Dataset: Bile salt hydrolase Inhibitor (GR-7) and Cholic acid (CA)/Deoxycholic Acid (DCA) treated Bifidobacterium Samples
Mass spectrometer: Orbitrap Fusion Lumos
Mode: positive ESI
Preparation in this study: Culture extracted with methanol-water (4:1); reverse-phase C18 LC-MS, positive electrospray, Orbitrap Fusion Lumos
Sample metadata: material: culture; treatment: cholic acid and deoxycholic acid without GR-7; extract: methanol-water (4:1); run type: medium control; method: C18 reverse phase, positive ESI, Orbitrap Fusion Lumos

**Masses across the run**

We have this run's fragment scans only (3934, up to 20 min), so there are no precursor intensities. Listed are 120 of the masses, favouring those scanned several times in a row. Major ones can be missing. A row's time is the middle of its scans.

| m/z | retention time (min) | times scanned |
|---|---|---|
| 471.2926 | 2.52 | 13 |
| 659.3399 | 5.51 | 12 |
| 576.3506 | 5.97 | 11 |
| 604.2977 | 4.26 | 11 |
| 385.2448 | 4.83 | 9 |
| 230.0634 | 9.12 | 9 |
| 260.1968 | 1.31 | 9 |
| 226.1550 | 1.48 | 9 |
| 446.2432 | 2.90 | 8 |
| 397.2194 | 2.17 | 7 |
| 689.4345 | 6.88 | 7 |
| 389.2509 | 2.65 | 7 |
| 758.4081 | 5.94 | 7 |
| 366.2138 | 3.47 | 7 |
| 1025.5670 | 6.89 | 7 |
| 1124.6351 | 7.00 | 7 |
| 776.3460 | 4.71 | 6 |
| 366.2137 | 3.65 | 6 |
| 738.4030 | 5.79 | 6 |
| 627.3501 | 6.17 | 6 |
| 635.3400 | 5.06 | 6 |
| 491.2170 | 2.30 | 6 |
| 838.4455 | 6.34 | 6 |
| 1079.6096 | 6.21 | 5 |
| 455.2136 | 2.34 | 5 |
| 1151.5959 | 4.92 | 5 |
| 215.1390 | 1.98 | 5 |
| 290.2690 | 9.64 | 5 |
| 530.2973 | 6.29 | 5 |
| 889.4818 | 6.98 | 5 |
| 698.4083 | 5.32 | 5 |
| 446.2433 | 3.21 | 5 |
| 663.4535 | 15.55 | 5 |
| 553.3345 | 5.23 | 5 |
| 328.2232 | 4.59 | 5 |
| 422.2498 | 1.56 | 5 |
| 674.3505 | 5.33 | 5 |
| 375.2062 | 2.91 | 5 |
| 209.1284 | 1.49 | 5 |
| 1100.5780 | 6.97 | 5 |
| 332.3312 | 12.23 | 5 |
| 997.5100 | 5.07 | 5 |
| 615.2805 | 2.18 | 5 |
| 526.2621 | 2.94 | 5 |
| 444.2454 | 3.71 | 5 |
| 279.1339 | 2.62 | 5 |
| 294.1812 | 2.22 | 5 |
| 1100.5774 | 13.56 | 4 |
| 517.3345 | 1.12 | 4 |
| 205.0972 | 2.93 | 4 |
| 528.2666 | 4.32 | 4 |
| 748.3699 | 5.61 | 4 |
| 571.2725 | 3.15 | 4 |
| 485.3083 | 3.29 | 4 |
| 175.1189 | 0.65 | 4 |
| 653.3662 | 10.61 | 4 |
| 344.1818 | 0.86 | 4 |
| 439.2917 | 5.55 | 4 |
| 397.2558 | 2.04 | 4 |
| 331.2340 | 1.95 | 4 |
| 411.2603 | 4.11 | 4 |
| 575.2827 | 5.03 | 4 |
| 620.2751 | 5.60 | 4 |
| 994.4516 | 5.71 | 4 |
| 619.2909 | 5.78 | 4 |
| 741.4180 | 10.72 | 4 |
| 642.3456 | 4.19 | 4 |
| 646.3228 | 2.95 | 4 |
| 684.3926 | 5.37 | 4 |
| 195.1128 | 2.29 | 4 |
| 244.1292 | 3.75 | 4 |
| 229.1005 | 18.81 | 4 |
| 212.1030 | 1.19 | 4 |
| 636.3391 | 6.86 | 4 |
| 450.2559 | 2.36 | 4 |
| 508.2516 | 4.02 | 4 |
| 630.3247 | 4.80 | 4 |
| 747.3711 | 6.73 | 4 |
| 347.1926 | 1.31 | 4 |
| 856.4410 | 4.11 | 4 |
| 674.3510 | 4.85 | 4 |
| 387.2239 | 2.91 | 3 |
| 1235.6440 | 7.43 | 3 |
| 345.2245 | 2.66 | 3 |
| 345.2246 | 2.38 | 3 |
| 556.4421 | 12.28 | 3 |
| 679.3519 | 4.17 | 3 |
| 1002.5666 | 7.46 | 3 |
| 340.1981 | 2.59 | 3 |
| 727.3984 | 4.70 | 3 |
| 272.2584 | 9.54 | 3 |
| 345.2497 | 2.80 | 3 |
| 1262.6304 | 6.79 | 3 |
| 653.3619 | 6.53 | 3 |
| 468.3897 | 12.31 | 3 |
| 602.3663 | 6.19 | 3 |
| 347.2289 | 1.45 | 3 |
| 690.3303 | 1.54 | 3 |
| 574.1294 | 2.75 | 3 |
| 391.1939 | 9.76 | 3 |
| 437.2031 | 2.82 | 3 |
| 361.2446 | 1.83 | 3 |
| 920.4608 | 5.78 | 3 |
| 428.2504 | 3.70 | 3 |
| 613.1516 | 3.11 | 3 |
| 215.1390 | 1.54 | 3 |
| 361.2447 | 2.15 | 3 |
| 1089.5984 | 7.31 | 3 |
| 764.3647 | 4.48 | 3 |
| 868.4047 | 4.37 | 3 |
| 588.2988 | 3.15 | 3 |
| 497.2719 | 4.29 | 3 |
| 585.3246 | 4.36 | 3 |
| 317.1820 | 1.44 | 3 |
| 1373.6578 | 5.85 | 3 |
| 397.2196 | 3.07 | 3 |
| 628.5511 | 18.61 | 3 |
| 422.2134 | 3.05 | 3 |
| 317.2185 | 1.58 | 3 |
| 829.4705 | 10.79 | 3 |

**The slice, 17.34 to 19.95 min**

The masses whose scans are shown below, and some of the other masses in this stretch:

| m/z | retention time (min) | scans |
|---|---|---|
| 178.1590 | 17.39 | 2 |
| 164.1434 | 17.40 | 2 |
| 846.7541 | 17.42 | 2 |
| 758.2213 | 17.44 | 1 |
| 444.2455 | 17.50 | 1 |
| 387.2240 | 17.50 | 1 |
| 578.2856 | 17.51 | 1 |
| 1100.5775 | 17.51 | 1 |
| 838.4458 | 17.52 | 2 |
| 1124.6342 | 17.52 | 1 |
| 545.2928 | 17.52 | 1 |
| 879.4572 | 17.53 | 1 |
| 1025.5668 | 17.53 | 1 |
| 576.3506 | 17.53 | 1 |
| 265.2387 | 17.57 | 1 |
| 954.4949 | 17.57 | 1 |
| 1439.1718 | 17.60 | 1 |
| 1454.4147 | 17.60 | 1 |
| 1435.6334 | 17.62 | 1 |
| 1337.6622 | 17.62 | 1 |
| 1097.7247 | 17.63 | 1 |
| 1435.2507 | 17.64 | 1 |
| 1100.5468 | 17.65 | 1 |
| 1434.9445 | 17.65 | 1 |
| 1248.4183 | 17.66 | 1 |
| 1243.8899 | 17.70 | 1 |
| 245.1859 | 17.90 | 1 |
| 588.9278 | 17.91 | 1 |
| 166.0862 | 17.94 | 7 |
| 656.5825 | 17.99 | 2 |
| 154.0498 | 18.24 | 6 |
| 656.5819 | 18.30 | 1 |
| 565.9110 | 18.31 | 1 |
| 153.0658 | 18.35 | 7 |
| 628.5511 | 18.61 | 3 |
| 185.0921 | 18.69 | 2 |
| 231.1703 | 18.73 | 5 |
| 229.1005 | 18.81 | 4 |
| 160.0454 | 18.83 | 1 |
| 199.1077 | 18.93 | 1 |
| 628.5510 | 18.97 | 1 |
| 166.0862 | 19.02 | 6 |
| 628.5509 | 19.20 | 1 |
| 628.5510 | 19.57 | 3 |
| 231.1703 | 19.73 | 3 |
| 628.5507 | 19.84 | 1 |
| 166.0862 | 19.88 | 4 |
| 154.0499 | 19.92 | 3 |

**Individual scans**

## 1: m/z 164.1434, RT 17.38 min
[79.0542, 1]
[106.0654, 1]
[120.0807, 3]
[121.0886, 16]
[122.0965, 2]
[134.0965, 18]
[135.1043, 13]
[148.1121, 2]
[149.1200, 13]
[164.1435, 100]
Likely formula C11H17N ([M+H]+, ion C11H18N+). Estimated probability 0.97.
Annotated peaks: 164.1435 precursor; 149.1200 C10H15N+•; 148.1121 C10H14N+; 135.1043 C9H13N+•; 134.0965 C9H12N+; 122.0965 C8H12N+; 121.0886 C8H11N+•; 120.0807 C8H10N+; 106.0654 C7H8N+; 79.0542 C6H7+

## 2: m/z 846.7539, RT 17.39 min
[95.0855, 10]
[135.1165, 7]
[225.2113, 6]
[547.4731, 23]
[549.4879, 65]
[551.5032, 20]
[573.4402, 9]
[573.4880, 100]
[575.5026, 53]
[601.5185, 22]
Lipid: TG 50:3 (C53H96O6, [M+NH4]+).
Annotated peaks: 601.5185 C39H69O4+; 575.5026 C37H67O4+; 573.4880 C37H65O4+; 551.5032 C35H67O4+; 549.4879 C35H65O4+; 547.4731 C35H63O4+; 135.1165 C10H15+; 95.0855 C7H11+

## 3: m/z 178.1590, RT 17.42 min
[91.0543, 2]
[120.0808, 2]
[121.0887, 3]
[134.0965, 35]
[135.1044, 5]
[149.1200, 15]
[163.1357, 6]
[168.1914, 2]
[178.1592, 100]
Likely formula C12H19N ([M+H]+, ion C12H20N+). Estimated probability 0.76.
Annotated peaks: 178.1592 precursor; 163.1357 C11H17N+•; 149.1200 C10H15N+•; 135.1044 C9H13N+•; 134.0965 C9H12N+; 120.0808 C8H10N+; 91.0543 C7H7+

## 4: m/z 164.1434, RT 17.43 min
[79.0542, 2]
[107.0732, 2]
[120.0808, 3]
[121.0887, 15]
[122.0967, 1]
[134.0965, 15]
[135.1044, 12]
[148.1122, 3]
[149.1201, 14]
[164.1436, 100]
Likely formula C11H17N ([M+H]+, ion C11H18N+). Estimated probability 0.97.
Annotated peaks: 164.1436 precursor; 149.1201 C10H15N+•; 148.1122 C10H14N+; 135.1044 C9H13N+•; 134.0965 C9H12N+; 122.0967 C8H12N+; 121.0887 C8H11N+•; 120.0808 C8H10N+; 107.0732 C7H9N+•; 79.0542 C6H7+

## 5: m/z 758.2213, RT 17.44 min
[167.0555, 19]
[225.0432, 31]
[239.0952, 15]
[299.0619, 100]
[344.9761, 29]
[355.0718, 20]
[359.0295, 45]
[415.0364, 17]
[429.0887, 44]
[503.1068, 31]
Reads as siloxane background ion. Estimated probability 0.95.

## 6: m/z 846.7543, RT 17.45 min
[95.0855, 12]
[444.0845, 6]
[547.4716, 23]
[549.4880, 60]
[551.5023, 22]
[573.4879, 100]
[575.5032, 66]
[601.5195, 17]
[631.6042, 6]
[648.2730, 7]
Level 3: TG 50:3 | C53H96O6 | [M+NH4]+.
Annotated peaks: 601.5195 C39H69O4+; 575.5032 C37H67O4+; 573.4879 C37H65O4+; 551.5023 C35H67O4+; 549.4880 C35H65O4+; 547.4716 C35H63O4+; 95.0855 C7H11+

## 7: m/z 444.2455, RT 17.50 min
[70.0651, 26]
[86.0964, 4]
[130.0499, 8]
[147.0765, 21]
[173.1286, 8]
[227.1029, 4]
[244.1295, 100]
Likely formula C19H33N5O7 ([M+H]+, ion C19H34N5O7+). Estimated probability 0.96.
Annotated peaks: 244.1295 C10H18N3O4+; 227.1029 C10H15N2O4+; 173.1286 C8H17N2O2+; 147.0765 C5H11N2O3+; 130.0499 C5H8NO3+; 70.0651 C4H8N+

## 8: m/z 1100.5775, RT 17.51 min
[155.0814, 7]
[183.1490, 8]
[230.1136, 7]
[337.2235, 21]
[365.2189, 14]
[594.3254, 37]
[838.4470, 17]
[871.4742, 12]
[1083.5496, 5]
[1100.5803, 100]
Ion formula C55H78N11O13+; adduct and structure open. Estimated probability 0.98.
Annotated peaks: 1100.5803 precursor; 1083.5496 C55H75N10O13+; 337.2235 C17H29N4O3+; 230.1136 C9H16N3O4+; 183.1490 C10H19N2O+; 155.0814 C7H11N2O2+

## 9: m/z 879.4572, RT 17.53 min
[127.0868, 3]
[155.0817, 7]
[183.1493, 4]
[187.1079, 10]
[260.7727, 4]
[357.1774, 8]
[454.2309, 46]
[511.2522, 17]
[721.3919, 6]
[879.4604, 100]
Ion formula probably C39H63N10O13+. Estimated probability 0.68.
Annotated peaks: 879.4604 precursor; 454.2309 C21H28N9O3+; 187.1079 C8H15N2O3+; 183.1493 C10H19N2O+; 155.0817 C7H11N2O2+; 127.0868 C6H11N2O+

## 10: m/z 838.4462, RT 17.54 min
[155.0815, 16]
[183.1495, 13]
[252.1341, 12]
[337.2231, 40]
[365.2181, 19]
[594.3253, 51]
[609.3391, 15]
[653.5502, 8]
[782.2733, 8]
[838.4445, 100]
Likely formula C41H59N9O10 ([M+H]+, ion C41H60N9O10+). This scan alone may not settle the call. Estimated probability 0.91.
Structure candidates for C41H59N9O10 [M+H]+, most likely first: CCC(C)C(NC(=O)C1CCCN1C(=O)CNC(=O)C1CCCN1C(=O)C(Cc1ccccc1)NC(=O)C1CCCN1)C(=O)N1CCCC1C(=O)NC(CC(N)=O)C(=O)O, p=46%; CC(C)CC(NC(=O)C1CCCN1C(=O)CNC(=O)C1CCCN1C(=O)C(Cc1ccccc1)NC(=O)C1CCCN1)C(=O)N1CCCC1C(=O)NC(CC(N)=O)C(=O)O (in silico), p=4%; something else, p=50%
Annotated peaks: 838.4445 precursor; 365.2181 C18H29N4O4+; 337.2231 C17H29N4O3+; 252.1341 C12H18N3O3+; 183.1495 C10H19N2O+; 155.0815 C7H11N2O2+

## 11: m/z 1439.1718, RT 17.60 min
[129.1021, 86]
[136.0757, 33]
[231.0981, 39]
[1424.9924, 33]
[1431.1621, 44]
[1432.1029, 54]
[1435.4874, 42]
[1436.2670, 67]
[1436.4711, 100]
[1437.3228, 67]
Fragments with one fitting formula: 136.0757 C8H10NO+, 129.1021 C6H13N2O+. Often a marker: 136.0757 (tyrosine immonium); isomers are possible.

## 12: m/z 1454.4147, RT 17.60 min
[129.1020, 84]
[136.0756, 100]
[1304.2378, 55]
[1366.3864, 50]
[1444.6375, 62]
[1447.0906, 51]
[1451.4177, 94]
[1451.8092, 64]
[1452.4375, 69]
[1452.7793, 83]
Fragments with one fitting formula: 136.0756 C8H10NO+, 129.1020 C6H13N2O+. Often a marker: 136.0756 (tyrosine immonium); isomers are possible.

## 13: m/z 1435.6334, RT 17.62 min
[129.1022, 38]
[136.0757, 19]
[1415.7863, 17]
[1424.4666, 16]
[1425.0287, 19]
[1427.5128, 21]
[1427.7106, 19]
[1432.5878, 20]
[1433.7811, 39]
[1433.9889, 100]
Fragments with one fitting formula: 136.0757 C8H10NO+, 129.1022 C6H13N2O+. Often a marker: 136.0757 (tyrosine immonium); isomers are possible.

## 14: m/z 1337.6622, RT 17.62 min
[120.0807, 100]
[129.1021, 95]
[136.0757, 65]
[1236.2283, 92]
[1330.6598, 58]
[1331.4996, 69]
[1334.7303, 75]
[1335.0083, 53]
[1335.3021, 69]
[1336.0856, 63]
Fragments with one fitting formula: 136.0757 C8H10NO+, 129.1021 C6H13N2O+, 120.0807 C8H10N+. Often a marker: 136.0757 (tyrosine immonium), 120.0807 (phenylalanine immonium); isomers are possible.

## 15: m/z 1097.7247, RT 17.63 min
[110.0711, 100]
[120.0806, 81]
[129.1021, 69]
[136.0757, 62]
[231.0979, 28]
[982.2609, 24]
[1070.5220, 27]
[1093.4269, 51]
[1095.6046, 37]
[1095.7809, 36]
Fragments with one fitting formula: 136.0757 C8H10NO+, 129.1021 C6H13N2O+, 120.0806 C8H10N+, 110.0711 C5H8N3+. Often a marker: 136.0757 (tyrosine immonium), 120.0806 (phenylalanine immonium), 110.0711 (histidine immonium); isomers are possible.

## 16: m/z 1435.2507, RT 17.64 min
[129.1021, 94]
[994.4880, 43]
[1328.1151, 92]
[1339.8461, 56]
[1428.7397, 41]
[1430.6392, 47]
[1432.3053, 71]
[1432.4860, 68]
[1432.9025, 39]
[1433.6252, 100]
Fragments with one fitting formula: 129.1021 C6H13N2O+.

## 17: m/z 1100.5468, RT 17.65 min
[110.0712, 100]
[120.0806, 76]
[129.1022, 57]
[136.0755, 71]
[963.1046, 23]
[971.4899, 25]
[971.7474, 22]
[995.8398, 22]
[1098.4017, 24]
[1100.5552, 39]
Fragments with one fitting formula: 136.0755 C8H10NO+, 129.1022 C6H13N2O+, 120.0806 C8H10N+, 110.0712 C5H8N3+. Often a marker: 136.0755 (tyrosine immonium), 120.0806 (phenylalanine immonium), 110.0712 (histidine immonium); isomers are possible.

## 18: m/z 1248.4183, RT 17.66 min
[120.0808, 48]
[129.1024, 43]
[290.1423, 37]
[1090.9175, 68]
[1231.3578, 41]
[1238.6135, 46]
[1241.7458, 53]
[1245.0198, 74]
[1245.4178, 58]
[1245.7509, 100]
Fragments with one fitting formula: 129.1024 C6H13N2O+, 120.0808 C8H10N+. Often a marker: 120.0808 (phenylalanine immonium); isomers are possible.

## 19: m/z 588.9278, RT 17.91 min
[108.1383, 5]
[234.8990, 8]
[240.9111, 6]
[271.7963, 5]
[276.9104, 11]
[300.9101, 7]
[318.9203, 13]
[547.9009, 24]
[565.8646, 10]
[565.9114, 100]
Reads as inorganic or metal-containing ion. Estimated probability 0.80.

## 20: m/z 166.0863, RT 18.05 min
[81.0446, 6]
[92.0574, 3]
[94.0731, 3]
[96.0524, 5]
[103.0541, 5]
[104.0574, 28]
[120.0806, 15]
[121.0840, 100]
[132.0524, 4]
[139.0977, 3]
Ion formula C9H12NO2+; adduct and structure open. Much of the strong signal is not assigned to this ion.

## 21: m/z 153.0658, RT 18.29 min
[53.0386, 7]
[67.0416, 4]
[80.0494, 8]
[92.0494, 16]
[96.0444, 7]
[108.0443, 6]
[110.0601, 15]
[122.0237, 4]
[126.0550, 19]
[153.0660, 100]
N1-Methyl-2-pyridone-5-carboxamide, Cn1cc(C(N)=O)ccc1=O or a close isomer (C7H8N2O2, [M+H]+). Estimated probability 0.97.
Structure candidates for C7H8N2O2 [M+H]+, most likely first: N1-Methyl-2-pyridone-5-carboxamide, Cn1cc(C(N)=O)ccc1=O, p=48%; something else, p=52%
Annotated peaks: 153.0660 precursor; 126.0550 C6H8NO2+; 122.0237 C6H4NO2+; 110.0601 C6H8NO+; 108.0443 C6H6NO+; 96.0444 C5H6NO+; 92.0494 C6H6N+; 80.0494 C5H6N+; 53.0386 C4H5+

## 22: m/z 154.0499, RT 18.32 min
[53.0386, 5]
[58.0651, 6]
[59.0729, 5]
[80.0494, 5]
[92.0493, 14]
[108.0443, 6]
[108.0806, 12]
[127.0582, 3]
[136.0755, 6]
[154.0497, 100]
Likely formula C7H7NO3 ([M+H]+, ion C7H8NO3+). Estimated probability 0.95.
Annotated peaks: 154.0497 precursor; 108.0443 C6H6NO+; 92.0493 C6H6N+; 80.0494 C5H6N+; 53.0386 C4H5+

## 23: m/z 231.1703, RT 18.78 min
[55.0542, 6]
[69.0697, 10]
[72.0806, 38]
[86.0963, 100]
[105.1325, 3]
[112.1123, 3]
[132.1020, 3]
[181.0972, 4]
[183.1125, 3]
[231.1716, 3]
Tentatively H-Ile-Val-OH, CCC(C)C(N)C(=O)NC(C(=O)O)C(C)C or a related isomer (C11H22N2O3, [M+H]+). Estimated probability 0.56. Likely class: Carboxylic acids and derivatives.
Structure candidates for C11H22N2O3 [M+H]+, most likely first: H-Ile-Val-OH, CCC(C)C(N)C(=O)NC(C(=O)O)C(C)C, p=26%; Leucylvaline, CC(C)CC(N)C(=O)NC(C(=O)O)C(C)C, p=6%; something else, p=68%
Annotated peaks: 231.1716 precursor; 86.0963 C5H12N+; 72.0806 C4H10N+; 69.0697 C5H9+; 55.0542 C4H7+

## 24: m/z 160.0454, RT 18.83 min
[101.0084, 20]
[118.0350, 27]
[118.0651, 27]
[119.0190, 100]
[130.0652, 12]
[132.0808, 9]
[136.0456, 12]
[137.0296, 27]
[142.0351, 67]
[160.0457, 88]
Probably not a sample metabolite as such: magnesium adduct ion, MgC4H10NO4+. Estimated probability 0.84.

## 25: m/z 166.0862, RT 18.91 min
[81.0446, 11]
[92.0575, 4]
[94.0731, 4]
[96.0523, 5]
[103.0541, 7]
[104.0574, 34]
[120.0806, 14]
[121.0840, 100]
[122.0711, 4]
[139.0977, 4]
Ion formula C9H12NO2+; adduct and structure open. Much of the strong signal is not assigned to this ion.

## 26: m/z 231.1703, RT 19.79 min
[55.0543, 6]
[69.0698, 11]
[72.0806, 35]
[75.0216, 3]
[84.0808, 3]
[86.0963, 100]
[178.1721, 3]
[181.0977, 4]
Tentatively H-Ile-Val-OH, CCC(C)C(N)C(=O)NC(C(=O)O)C(C)C or a related isomer (C11H22N2O3, [M+H]+). Estimated probability 0.57. Likely class: Carboxylic acids and derivatives.
Structure candidates for C11H22N2O3 [M+H]+, most likely first: H-Ile-Val-OH, CCC(C)C(N)C(=O)NC(C(=O)O)C(C)C, p=26%; Leucylvaline, CC(C)CC(N)C(=O)NC(C(=O)O)C(C)C, p=6%; something else, p=68%
Annotated peaks: 86.0963 C5H12N+; 72.0806 C4H10N+; 69.0698 C5H9+; 55.0543 C4H7+

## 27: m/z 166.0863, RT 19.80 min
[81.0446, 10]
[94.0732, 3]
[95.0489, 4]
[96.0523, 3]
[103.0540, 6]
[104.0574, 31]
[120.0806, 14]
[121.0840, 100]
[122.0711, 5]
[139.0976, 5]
Ion formula C9H12NO2+; adduct and structure open. Much of the strong signal is not assigned to this ion.

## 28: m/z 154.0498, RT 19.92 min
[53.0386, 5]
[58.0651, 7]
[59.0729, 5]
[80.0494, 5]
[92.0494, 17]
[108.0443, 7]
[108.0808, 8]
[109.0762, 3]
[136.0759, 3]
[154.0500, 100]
Likely formula C7H7NO3 ([M+H]+, ion C7H8NO3+).

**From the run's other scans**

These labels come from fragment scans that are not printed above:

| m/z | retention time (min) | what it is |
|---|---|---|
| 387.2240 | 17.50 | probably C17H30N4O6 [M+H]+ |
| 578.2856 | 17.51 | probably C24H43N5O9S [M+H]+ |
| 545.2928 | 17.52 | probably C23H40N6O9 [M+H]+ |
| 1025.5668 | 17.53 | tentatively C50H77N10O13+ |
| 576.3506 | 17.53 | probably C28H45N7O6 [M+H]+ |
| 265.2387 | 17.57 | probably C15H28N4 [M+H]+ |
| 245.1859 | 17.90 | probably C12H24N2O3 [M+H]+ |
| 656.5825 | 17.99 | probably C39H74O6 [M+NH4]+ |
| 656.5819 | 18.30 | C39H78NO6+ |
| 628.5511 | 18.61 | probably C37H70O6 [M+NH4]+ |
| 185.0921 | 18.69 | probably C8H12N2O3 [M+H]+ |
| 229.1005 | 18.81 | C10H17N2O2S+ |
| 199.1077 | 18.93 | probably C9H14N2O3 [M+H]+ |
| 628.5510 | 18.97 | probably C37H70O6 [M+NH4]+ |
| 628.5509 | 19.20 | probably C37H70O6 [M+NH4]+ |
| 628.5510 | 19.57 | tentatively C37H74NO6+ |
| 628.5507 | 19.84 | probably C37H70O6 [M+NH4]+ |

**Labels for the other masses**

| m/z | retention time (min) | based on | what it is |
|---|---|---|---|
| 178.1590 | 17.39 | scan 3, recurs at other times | probably C12H19N [M+H]+ (perhaps background, or a peak's tail) |
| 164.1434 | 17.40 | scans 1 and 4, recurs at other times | probably C11H17N [M+H]+ (perhaps background, or a peak's tail) |
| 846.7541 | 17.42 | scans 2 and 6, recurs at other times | TG 50:3, C53H96O6 [M+NH4]+ (perhaps background, or a peak's tail) |
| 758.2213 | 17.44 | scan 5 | probably a siloxane background ion |
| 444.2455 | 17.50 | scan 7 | probably C19H33N5O7 [M+H]+ |
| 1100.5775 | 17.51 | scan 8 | C55H78N11O13+ |
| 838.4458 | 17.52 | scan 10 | probably C41H59N9O10 [M+H]+ |
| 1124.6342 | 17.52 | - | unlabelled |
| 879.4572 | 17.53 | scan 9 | tentatively C39H63N10O13+ |
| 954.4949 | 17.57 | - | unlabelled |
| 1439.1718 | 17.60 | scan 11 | unlabelled |
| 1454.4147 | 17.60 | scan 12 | unlabelled |
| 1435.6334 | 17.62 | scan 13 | unlabelled |
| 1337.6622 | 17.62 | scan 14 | unlabelled |
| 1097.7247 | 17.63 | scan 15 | unlabelled |
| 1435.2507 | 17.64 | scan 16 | unlabelled |
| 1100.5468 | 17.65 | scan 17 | unlabelled |
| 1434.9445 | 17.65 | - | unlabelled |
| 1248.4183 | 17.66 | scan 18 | unlabelled |
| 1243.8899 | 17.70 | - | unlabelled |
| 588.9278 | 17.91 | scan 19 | probably an inorganic or metal-containing ion |
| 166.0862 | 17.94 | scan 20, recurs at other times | probably C9H12NO2+ (the spectrum may be mixed) (perhaps background, or a peak's tail) |
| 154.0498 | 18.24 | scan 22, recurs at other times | probably C7H7NO3 [M+H]+ (perhaps background, or a peak's tail) |
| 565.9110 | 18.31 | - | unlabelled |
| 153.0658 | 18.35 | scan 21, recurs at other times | N1-Methyl-2-pyridone-5-carboxamide or an isomer, C7H8N2O2 [M+H]+ (perhaps background, or a peak's tail) |
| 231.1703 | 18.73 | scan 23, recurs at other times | tentatively H-Ile-Val-OH or an isomer, C11H22N2O3 [M+H]+ (perhaps background, or a peak's tail) |
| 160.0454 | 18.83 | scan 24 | probably a magnesium adduct ion |
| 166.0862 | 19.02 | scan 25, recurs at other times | probably C9H12NO2+ (the spectrum may be mixed) (perhaps background, or a peak's tail) |
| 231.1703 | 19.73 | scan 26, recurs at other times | tentatively H-Ile-Val-OH or an isomer, C11H22N2O3 [M+H]+ (perhaps background, or a peak's tail) |
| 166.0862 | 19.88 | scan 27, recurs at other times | probably C9H12NO2+ (the spectrum may be mixed) (perhaps background, or a peak's tail) |
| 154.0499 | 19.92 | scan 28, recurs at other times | probably C7H7NO3 [M+H]+ (perhaps background, or a peak's tail) |